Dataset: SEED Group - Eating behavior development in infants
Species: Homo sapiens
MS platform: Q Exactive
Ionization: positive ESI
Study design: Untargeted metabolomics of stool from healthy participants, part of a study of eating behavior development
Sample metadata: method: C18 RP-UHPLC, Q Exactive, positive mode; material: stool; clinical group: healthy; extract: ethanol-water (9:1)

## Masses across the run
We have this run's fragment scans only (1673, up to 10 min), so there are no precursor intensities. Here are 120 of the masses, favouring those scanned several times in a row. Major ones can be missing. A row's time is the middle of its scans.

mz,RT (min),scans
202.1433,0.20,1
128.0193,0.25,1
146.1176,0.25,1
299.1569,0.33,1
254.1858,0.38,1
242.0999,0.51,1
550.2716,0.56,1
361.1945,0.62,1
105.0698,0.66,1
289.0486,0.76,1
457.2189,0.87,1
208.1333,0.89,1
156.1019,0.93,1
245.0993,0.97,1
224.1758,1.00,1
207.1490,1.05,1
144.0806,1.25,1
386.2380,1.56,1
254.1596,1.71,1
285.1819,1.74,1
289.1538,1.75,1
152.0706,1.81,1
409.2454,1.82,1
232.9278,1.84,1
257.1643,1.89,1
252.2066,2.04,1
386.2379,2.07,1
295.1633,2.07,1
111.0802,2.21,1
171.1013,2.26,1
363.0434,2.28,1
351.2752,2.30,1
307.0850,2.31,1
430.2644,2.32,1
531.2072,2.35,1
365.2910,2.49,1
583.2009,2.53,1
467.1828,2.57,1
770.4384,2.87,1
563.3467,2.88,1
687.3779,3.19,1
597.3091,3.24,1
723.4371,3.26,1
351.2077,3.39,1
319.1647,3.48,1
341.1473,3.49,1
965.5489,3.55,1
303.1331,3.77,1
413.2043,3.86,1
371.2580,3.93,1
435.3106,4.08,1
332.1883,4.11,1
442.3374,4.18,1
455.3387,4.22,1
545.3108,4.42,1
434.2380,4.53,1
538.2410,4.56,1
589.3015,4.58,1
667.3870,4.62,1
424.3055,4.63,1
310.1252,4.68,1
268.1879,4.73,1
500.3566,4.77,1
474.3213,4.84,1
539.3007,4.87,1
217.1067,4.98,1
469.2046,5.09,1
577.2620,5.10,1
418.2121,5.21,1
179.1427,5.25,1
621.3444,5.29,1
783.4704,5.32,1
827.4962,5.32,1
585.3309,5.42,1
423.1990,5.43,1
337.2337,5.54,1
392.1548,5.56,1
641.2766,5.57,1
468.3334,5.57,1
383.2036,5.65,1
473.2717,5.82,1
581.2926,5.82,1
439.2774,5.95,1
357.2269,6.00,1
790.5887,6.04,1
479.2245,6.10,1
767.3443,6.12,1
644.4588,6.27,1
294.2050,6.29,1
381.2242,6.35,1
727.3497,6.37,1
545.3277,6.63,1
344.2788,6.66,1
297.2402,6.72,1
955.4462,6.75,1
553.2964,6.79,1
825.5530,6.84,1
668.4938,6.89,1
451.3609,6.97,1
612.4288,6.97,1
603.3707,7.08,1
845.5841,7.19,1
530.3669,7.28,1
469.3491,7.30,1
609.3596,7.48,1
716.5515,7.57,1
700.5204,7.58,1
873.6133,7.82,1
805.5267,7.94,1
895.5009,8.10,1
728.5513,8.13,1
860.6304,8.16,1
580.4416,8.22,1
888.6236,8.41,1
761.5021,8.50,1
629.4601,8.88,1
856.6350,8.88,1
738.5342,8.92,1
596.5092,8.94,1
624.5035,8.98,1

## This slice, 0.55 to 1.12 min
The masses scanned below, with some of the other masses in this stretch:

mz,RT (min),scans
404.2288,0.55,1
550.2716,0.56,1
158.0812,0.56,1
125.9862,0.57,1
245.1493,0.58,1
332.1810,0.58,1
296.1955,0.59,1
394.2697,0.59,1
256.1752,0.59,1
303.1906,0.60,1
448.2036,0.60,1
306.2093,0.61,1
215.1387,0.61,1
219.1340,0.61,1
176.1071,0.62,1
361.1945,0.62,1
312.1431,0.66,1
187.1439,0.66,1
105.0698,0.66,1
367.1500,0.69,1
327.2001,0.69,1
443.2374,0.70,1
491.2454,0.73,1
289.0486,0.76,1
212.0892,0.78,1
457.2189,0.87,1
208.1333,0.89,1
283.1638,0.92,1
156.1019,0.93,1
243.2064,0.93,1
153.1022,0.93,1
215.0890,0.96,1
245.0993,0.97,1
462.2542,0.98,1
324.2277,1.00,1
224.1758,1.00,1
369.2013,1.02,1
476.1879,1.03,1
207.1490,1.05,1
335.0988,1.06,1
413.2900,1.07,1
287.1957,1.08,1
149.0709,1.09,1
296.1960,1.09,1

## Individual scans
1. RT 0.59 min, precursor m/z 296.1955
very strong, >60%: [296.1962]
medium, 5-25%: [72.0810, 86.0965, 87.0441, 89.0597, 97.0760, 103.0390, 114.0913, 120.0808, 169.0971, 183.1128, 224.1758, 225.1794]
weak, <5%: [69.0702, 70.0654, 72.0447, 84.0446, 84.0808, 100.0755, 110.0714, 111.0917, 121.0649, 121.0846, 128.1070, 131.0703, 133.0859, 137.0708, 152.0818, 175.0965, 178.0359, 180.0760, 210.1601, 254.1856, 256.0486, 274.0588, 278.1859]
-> Ranked ion formulas (unconfirmed): C15H26N3O3+ 0.68. Under C15H26N3O3+: assigned product ions: 278.1859 C15H24N3O2+, 254.1856 C13H24N3O2+, 224.1758 C12H22N3O+, 210.1601 C11H20N3O+, 183.1128 C9H15N2O2+, 180.0760 C8H10N3O2+, 169.0971 C8H13N2O2+, 152.0818 C7H10N3O+, 137.0708 C7H9N2O+, 131.0703 C6H11O3+, 128.1070 C7H14NO+, 121.0649 C8H9O+, 120.0808 C8H10N+, 114.0913 C6H12NO+, 111.0917 C6H11N2+, 110.0714 C5H8N3+, 103.0390 C4H7O3+, 100.0755 C5H10NO+, 97.0760 C5H9N2+, 87.0441 C4H7O2+, 86.0965 C5H12N+, 84.0808 C5H10N+, 84.0446 C4H6NO+, 72.0810 C4H10N+, 72.0447 C3H6NO+, 70.0654 C4H8N+, 69.0702 C5H9+.

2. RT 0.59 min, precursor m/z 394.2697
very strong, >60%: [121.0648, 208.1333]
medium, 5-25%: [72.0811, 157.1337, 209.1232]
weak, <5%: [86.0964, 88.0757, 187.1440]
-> Ranked ion formulas (unconfirmed): C21H36N3O4+ 0.65. The first would be C21H35N3O4 as [M+H]+. Under C21H36N3O4+: fragments: 208.1333 C12H18NO2+, 187.1440 C9H19N2O2+, 157.1337 C8H17N2O+, 121.0648 C8H9O+, 88.0757 C4H10NO+, 86.0964 C5H12N+, 72.0811 C4H10N+.

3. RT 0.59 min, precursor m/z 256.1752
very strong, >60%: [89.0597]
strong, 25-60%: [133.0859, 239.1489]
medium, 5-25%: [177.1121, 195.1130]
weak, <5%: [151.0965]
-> Likely pentaethylene glycol, OCCOCCOCCOCCOCCO or a close isomer (C10H22O6, [M+NH4]+). Confidence 0.75. Likely class: Organooxygen compounds.
Assigned peaks: 89.0597 = C4H9O2+; 151.0965 = C6H15O4+; 177.1121 = C8H17O4+; 239.1489 = C10H23O6+ (loss of NH3)
Ranked candidates for C10H22O6 [M+NH4]+: pentaethylene glycol, OCCOCCOCCOCCOCCO: 46%; not listed: 54%

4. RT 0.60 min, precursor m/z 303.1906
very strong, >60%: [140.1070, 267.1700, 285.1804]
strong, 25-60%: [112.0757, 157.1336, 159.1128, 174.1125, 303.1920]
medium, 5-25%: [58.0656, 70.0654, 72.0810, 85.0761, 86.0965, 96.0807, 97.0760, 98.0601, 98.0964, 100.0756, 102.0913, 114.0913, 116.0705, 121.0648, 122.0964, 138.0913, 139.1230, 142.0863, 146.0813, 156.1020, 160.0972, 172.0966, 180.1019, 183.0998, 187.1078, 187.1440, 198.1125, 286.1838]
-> Likely formula C14H26N2O5 ([M+H]+, ion C14H27N2O5+). This scan alone may not settle the call. Confidence 0.84.
Assigned peaks: 58.0656 = C3H8N+; 70.0654 = C4H8N+; 72.0810 = C4H10N+; 85.0761 = C4H9N2+; 86.0965 = C5H12N+; 96.0807 = C6H10N+; 97.0760 = C5H9N2+; 98.0601 = C5H8NO+; 98.0964 = C6H12N+; 100.0756 = C5H10NO+; 102.0913 = C5H12NO+; 112.0757 = C6H10NO+; 114.0913 = C6H12NO+; 116.0705 = C5H10NO2+; 121.0648 = C8H9O+; 122.0964 = C8H12N+; 138.0913 = C8H12NO+; 139.1230 = C8H15N2+; 140.1070 = C8H14NO+; 142.0863 = C7H12NO2+; 146.0813 = C6H12NO3+; 156.1020 = C8H14NO2+; 157.1336 = C8H17N2O+; 159.1128 = C7H15N2O2+; 160.0972 = C7H14NO3+; 172.0966 = C8H14NO3+; 174.1125 = C8H16NO3+; 187.1078 = C8H15N2O3+; 187.1440 = C9H19N2O2+; 198.1125 = C10H16NO3+; 267.1700 = C14H23N2O3+ (loss of 2 H2O); 285.1804 = C14H25N2O4+ (loss of H2O); 303.1920 = C14H27N2O5+ (precursor)

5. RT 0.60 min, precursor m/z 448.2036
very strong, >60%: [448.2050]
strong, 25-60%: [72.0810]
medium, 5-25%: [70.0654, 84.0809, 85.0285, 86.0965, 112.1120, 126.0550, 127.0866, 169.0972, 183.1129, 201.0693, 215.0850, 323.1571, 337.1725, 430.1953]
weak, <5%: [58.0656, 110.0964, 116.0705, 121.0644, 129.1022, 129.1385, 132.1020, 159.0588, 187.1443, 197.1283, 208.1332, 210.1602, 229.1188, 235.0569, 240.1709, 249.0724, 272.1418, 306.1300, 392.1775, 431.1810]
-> Ranked ion formulas (unconfirmed): C17H30N5O9+ 0.60; C18H34N5O4S2+ 0.12; C26H30N3O2S+ 0.12. The first would be C17H29N5O9 as [M+H]+. Under C17H30N5O9+: fragments: 430.1953 C17H28N5O8+, 392.1775 C14H26N5O8+, 337.1725 C12H25N4O7+, 306.1300 C11H20N3O7+, 249.0724 C8H13N2O7+, 240.1709 C12H22N3O2+, 235.0569 C7H11N2O7+, 229.1188 C10H17N2O4+, 210.1602 C11H20N3O+, 208.1332 C12H18NO2+, 197.1283 C10H17N2O2+, 187.1443 C9H19N2O2+, 183.1129 C9H15N2O2+, 169.0972 C8H13N2O2+, 132.1020 C6H14NO2+, 129.1385 C7H17N2+, 129.1022 C6H13N2O+, 127.0866 C6H11N2O+, 126.0550 C6H8NO2+, 121.0644 C8H9O+, 116.0705 C5H10NO2+, 112.1120 C7H14N+, 110.0964 C7H12N+, 86.0965 C5H12N+, 85.0285 C4H5O2+, 84.0809 C5H10N+, 72.0810 C4H10N+, 70.0654 C4H8N+, 58.0656 C3H8N+.

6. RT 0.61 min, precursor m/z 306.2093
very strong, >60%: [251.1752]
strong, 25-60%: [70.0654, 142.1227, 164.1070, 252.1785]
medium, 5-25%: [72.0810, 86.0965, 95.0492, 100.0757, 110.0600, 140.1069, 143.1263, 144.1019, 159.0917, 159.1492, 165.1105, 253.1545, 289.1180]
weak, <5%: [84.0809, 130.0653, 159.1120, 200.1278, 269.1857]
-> Fragments with one fitting formula: 144.1019 C7H14NO2+, 142.1227 C8H16NO+, 100.0757 C5H10NO+, 95.0492 C6H7O+, 86.0965 C5H12N+, 72.0810 C4H10N+, 70.0654 C4H8N+. Often a marker: 70.0654 (proline immonium); isomers are possible.

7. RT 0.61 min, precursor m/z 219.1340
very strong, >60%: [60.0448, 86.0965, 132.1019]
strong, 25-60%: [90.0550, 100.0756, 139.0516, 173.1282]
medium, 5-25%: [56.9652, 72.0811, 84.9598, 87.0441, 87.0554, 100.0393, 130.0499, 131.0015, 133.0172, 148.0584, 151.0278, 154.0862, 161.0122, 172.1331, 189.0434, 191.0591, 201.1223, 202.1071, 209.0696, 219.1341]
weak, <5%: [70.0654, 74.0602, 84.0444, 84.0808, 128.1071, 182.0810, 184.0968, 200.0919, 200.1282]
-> Likely formula C9H18N2O4 ([M+H]+, ion C9H19N2O4+). Confidence 0.95. Likely class: Carboxylic acids and derivatives.
Assigned peaks: 60.0448 = C2H6NO+; 70.0654 = C4H8N+; 72.0811 = C4H10N+; 74.0602 = C3H8NO+; 84.0444 = C4H6NO+; 84.0808 = C5H10N+; 86.0965 = C5H12N+; 87.0441 = C4H7O2+; 87.0554 = C3H7N2O+; 90.0550 = C3H8NO2+; 100.0393 = C4H6NO2+; 100.0756 = C5H10NO+; 128.1071 = C7H14NO+ (loss of C2H5NO3); 130.0499 = C5H8NO3+ (loss of C4H11NO); 132.1019 = C6H14NO2+ (loss of C3H5NO2); 154.0862 = C8H12NO2+; 173.1282 = C8H17N2O2+ (loss of CH2O2); 184.0968 = C9H14NO3+ (loss of H2O + NH3); 201.1223 = C9H17N2O3+ (loss of H2O); 202.1071 = C9H16NO4+ (loss of NH3); 219.1341 = C9H19N2O4+ (precursor)

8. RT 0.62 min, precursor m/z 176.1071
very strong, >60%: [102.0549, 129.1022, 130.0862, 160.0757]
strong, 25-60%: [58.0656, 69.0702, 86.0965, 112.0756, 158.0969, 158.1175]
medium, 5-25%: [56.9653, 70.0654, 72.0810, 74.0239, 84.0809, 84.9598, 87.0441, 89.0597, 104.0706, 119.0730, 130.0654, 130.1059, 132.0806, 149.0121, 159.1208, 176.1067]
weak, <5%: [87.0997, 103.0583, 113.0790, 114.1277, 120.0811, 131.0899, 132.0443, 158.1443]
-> The ion is C11H14NO+. This scan alone may not settle the call.

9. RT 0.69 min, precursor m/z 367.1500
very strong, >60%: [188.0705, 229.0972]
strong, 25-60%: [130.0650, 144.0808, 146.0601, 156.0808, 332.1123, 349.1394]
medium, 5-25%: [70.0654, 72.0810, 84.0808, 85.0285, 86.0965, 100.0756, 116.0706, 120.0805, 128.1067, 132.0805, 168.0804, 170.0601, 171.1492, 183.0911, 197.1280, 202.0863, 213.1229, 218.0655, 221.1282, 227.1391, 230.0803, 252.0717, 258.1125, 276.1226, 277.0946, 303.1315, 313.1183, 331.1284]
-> Likely formula C17H22N2O7 ([M+H]+, ion C17H23N2O7+). Confidence 0.95.
Assigned peaks: 70.0654 = C4H8N+; 72.0810 = C4H10N+; 84.0808 = C5H10N+; 85.0285 = C4H5O2+; 86.0965 = C5H12N+; 100.0756 = C5H10NO+; 116.0706 = C5H10NO2+; 120.0805 = C8H10N+; 128.1067 = C7H14NO+; 130.0650 = C9H8N+; 132.0805 = C9H10N+; 144.0808 = C10H10N+; 146.0601 = C9H8NO+; 156.0808 = C11H10N+; 168.0804 = C12H10N+; 170.0601 = C11H8NO+; 171.1492 = C9H19N2O+; 183.0911 = C12H11N2+; 188.0705 = C11H10NO2+; 197.1280 = C10H17N2O2+; 202.0863 = C12H12NO2+; 213.1229 = C10H17N2O3+; 218.0655 = C8H12NO6+; 221.1282 = C12H17N2O2+; 227.1391 = C11H19N2O3+; 229.0972 = C13H13N2O2+; 230.0803 = C13H12NO3+; 258.1125 = C15H16NO3+; 276.1226 = C15H18NO4+ (loss of C2H5NO3); 277.0946 = C14H15NO5+•; 303.1315 = C13H21NO7+•; 313.1183 = C17H17N2O4+ (loss of 3 H2O); 331.1284 = C17H19N2O5+ (loss of 2 H2O); 332.1123 = C17H18NO6+ (loss of H2O + NH3); 349.1394 = C17H21N2O6+ (loss of H2O)
Ranked candidates for C17H22N2O7 [M+H]+: 1-beta-D-Glucopyranosyl-L-tryptophan, NC(Cc1cn(C2OC(CO)C(O)C(O)C2O)c2ccccc12)C(=O)O: 9%; Tryptophan 2-C-mannoside, NC(Cc1c(C2OC(CO)C(O)C(O)C2O)[nH]c2ccccc12)C(=O)O: 6%; not listed: 85%

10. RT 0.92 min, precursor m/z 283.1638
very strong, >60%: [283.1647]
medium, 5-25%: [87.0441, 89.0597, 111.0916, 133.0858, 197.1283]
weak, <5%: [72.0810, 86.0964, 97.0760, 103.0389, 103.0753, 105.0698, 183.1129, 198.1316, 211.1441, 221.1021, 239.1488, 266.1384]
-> Best ion formula, uncertain: C14H23N2O4+. Another ion of the same compound would help confirm this. Confidence 0.61.
Assigned peaks: 72.0810 = C4H10N+; 86.0964 = C5H12N+; 87.0441 = C4H7O2+; 97.0760 = C5H9N2+; 103.0389 = C4H7O3+; 103.0753 = C5H11O2+; 105.0698 = C8H9+; 111.0916 = C6H11N2+; 183.1129 = C9H15N2O2+; 197.1283 = C10H17N2O2+ (loss of C4H6O2); 211.1441 = C11H19N2O2+ (loss of C3H4O2); 266.1384 = C14H20NO4+ (loss of NH3); 283.1647 = C14H23N2O4+ (precursor)

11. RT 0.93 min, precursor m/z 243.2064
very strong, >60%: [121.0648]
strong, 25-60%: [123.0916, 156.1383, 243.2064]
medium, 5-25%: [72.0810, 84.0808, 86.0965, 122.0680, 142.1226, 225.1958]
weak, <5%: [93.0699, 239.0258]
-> Best ion formula, uncertain: C13H27N2O2+. Confidence 0.90.
Assigned peaks: 72.0810 = C4H10N+; 84.0808 = C5H10N+; 86.0965 = C5H12N+; 93.0699 = C7H9+; 121.0648 = C8H9O+; 123.0916 = C7H11N2+; 142.1226 = C8H16NO+; 156.1383 = C9H18NO+ (loss of C4H9NO); 225.1958 = C13H25N2O+ (loss of H2O); 243.2064 = C13H27N2O2+ (precursor)

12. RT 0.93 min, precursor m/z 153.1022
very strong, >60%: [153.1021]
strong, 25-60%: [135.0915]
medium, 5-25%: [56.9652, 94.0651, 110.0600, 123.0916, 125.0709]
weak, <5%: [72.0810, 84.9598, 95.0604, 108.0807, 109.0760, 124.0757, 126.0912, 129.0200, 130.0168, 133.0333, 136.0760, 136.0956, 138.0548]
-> The ion is C8H13N2O+. Confidence 0.96.
Assigned peaks: 72.0810 = C4H10N+ (loss of C4H3NO); 94.0651 = C6H8N+ (loss of C2H5NO); 95.0604 = C5H7N2+ (loss of C3H6O); 108.0807 = C7H10N+ (loss of CH3NO); 109.0760 = C6H9N2+ (loss of C2H4O); 110.0600 = C6H8NO+ (loss of C2H5N); 123.0916 = C7H11N2+ (loss of CH2O); 124.0757 = C7H10NO+ (loss of CH3N); 125.0709 = C6H9N2O+ (loss of C2H4); 126.0912 = C7H12NO+ (loss of HCN); 135.0915 = C8H11N2+ (loss of H2O); 136.0760 = C8H10NO+ (loss of NH3); 153.1021 = C8H13N2O+ (precursor)

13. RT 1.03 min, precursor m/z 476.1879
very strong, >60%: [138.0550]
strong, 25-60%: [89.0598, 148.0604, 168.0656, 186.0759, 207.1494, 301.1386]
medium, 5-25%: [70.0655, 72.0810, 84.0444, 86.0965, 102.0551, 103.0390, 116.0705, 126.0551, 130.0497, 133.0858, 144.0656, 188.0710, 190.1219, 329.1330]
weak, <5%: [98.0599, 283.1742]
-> Formula C19H29N3O11, ion [M+H]+. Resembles (anNAM)-Ae (CC(=O)NC1C2OCC(O2)C(O)C1OC(C)C(=O)NC(C)C(=O)NC(CCC(=O)O)C(=O)O) but not peak for peak; possibly an isomer. Compound class: Organic acids and derivatives > Carboxylic acids and derivatives.
Assigned peaks: 98.0599 = C5H8NO+; 102.0551 = C4H8NO2+; 116.0705 = C5H10NO2+; 126.0551 = C6H8NO2+; 130.0497 = C5H8NO3+; 138.0550 = C7H8NO2+; 144.0656 = C6H10NO3+; 148.0604 = C5H10NO4+; 168.0656 = C8H10NO3+; 186.0759 = C8H12NO4+; 301.1386 = C13H21N2O6+; 329.1330 = C14H21N2O7+

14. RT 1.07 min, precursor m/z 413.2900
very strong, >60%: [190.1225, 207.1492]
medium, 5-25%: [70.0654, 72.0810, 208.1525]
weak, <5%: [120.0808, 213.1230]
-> The ion is C24H37N4O2+. Confidence 0.99. Likely class: Benzene and substituted derivatives.
Assigned peaks: 70.0654 = C4H8N+; 72.0810 = C4H10N+; 120.0808 = C8H10N+; 190.1225 = C12H16NO+; 207.1492 = C12H19N2O+

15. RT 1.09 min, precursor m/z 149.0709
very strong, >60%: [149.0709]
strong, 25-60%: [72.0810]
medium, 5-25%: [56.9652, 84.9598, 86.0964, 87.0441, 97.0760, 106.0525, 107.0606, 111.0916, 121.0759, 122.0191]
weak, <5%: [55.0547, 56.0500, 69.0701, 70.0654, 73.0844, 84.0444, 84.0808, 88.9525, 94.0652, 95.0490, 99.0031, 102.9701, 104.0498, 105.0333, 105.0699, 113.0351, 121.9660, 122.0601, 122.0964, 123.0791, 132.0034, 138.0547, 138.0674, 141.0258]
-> Likely formula C8H8N2O ([M+H]+, ion C8H9N2O+).

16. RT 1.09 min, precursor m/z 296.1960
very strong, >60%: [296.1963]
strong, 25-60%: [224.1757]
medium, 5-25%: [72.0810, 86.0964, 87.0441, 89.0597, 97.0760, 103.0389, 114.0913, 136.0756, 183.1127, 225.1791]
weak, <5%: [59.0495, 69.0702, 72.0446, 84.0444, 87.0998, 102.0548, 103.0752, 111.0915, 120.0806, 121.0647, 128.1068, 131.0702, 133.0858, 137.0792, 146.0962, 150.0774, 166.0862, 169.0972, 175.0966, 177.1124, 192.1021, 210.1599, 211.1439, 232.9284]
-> Best ion formula, uncertain: C15H26N3O3+. This scan alone may not settle the call. Confidence 0.73.
Assigned peaks: 59.0495 = C3H7O+; 69.0702 = C5H9+; 72.0446 = C3H6NO+; 72.0810 = C4H10N+; 84.0444 = C4H6NO+; 86.0964 = C5H12N+; 87.0441 = C4H7O2+; 97.0760 = C5H9N2+; 102.0548 = C4H8NO2+; 103.0389 = C4H7O3+; 103.0752 = C5H11O2+; 111.0915 = C6H11N2+; 114.0913 = C6H12NO+; 120.0806 = C8H10N+; 121.0647 = C8H9O+; 128.1068 = C7H14NO+; 131.0702 = C6H11O3+; 136.0756 = C8H10NO+; 146.0962 = C10H12N+; 166.0862 = C9H12NO2+; 169.0972 = C8H13N2O2+; 183.1127 = C9H15N2O2+; 192.1021 = C11H14NO2+; 210.1599 = C11H20N3O+ (loss of C4H6O2); 211.1439 = C11H19N2O2+ (loss of C4H7NO); 224.1757 = C12H22N3O+ (loss of C3H4O2); 296.1963 = C15H26N3O3+ (precursor)

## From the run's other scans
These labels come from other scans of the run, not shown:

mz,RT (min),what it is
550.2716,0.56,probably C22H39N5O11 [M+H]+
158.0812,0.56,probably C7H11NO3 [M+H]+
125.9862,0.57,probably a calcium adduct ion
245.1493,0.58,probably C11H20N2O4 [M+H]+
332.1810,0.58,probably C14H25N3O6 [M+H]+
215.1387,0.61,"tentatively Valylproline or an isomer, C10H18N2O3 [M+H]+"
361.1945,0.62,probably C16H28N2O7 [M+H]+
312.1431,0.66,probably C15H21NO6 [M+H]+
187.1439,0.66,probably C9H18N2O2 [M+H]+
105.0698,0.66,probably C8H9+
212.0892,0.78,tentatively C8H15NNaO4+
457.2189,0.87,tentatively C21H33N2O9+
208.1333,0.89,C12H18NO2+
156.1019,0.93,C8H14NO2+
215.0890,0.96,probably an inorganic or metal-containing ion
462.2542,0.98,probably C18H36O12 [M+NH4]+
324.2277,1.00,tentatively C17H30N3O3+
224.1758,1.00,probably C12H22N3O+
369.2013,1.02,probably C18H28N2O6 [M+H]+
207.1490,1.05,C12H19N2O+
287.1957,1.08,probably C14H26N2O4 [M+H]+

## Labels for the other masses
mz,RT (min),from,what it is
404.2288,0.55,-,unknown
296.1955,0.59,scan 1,unknown
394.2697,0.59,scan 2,unknown
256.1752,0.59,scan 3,"likely pentaethylene glycol or an isomer, C10H22O6 [M+NH4]+, usually a lab contaminant"
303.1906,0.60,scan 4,probably C14H26N2O5 [M+H]+
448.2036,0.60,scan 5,unknown
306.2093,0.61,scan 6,unknown
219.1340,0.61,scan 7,probably C9H18N2O4 [M+H]+
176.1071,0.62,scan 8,probably C11H14NO+
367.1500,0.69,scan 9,probably C17H22N2O7 [M+H]+
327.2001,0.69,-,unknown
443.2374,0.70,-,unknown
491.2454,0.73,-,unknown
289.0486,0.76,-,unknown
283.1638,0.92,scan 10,tentatively C14H23N2O4+
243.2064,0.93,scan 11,tentatively C13H27N2O2+
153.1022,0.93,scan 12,C8H13N2O+
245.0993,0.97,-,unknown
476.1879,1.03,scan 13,"tentatively (anNAM)-Ae or an isomer, C19H29N3O11 [M+H]+"
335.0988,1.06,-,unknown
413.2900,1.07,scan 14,C24H37N4O2+
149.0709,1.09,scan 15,probably C8H8N2O [M+H]+
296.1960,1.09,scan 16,tentatively C15H26N3O3+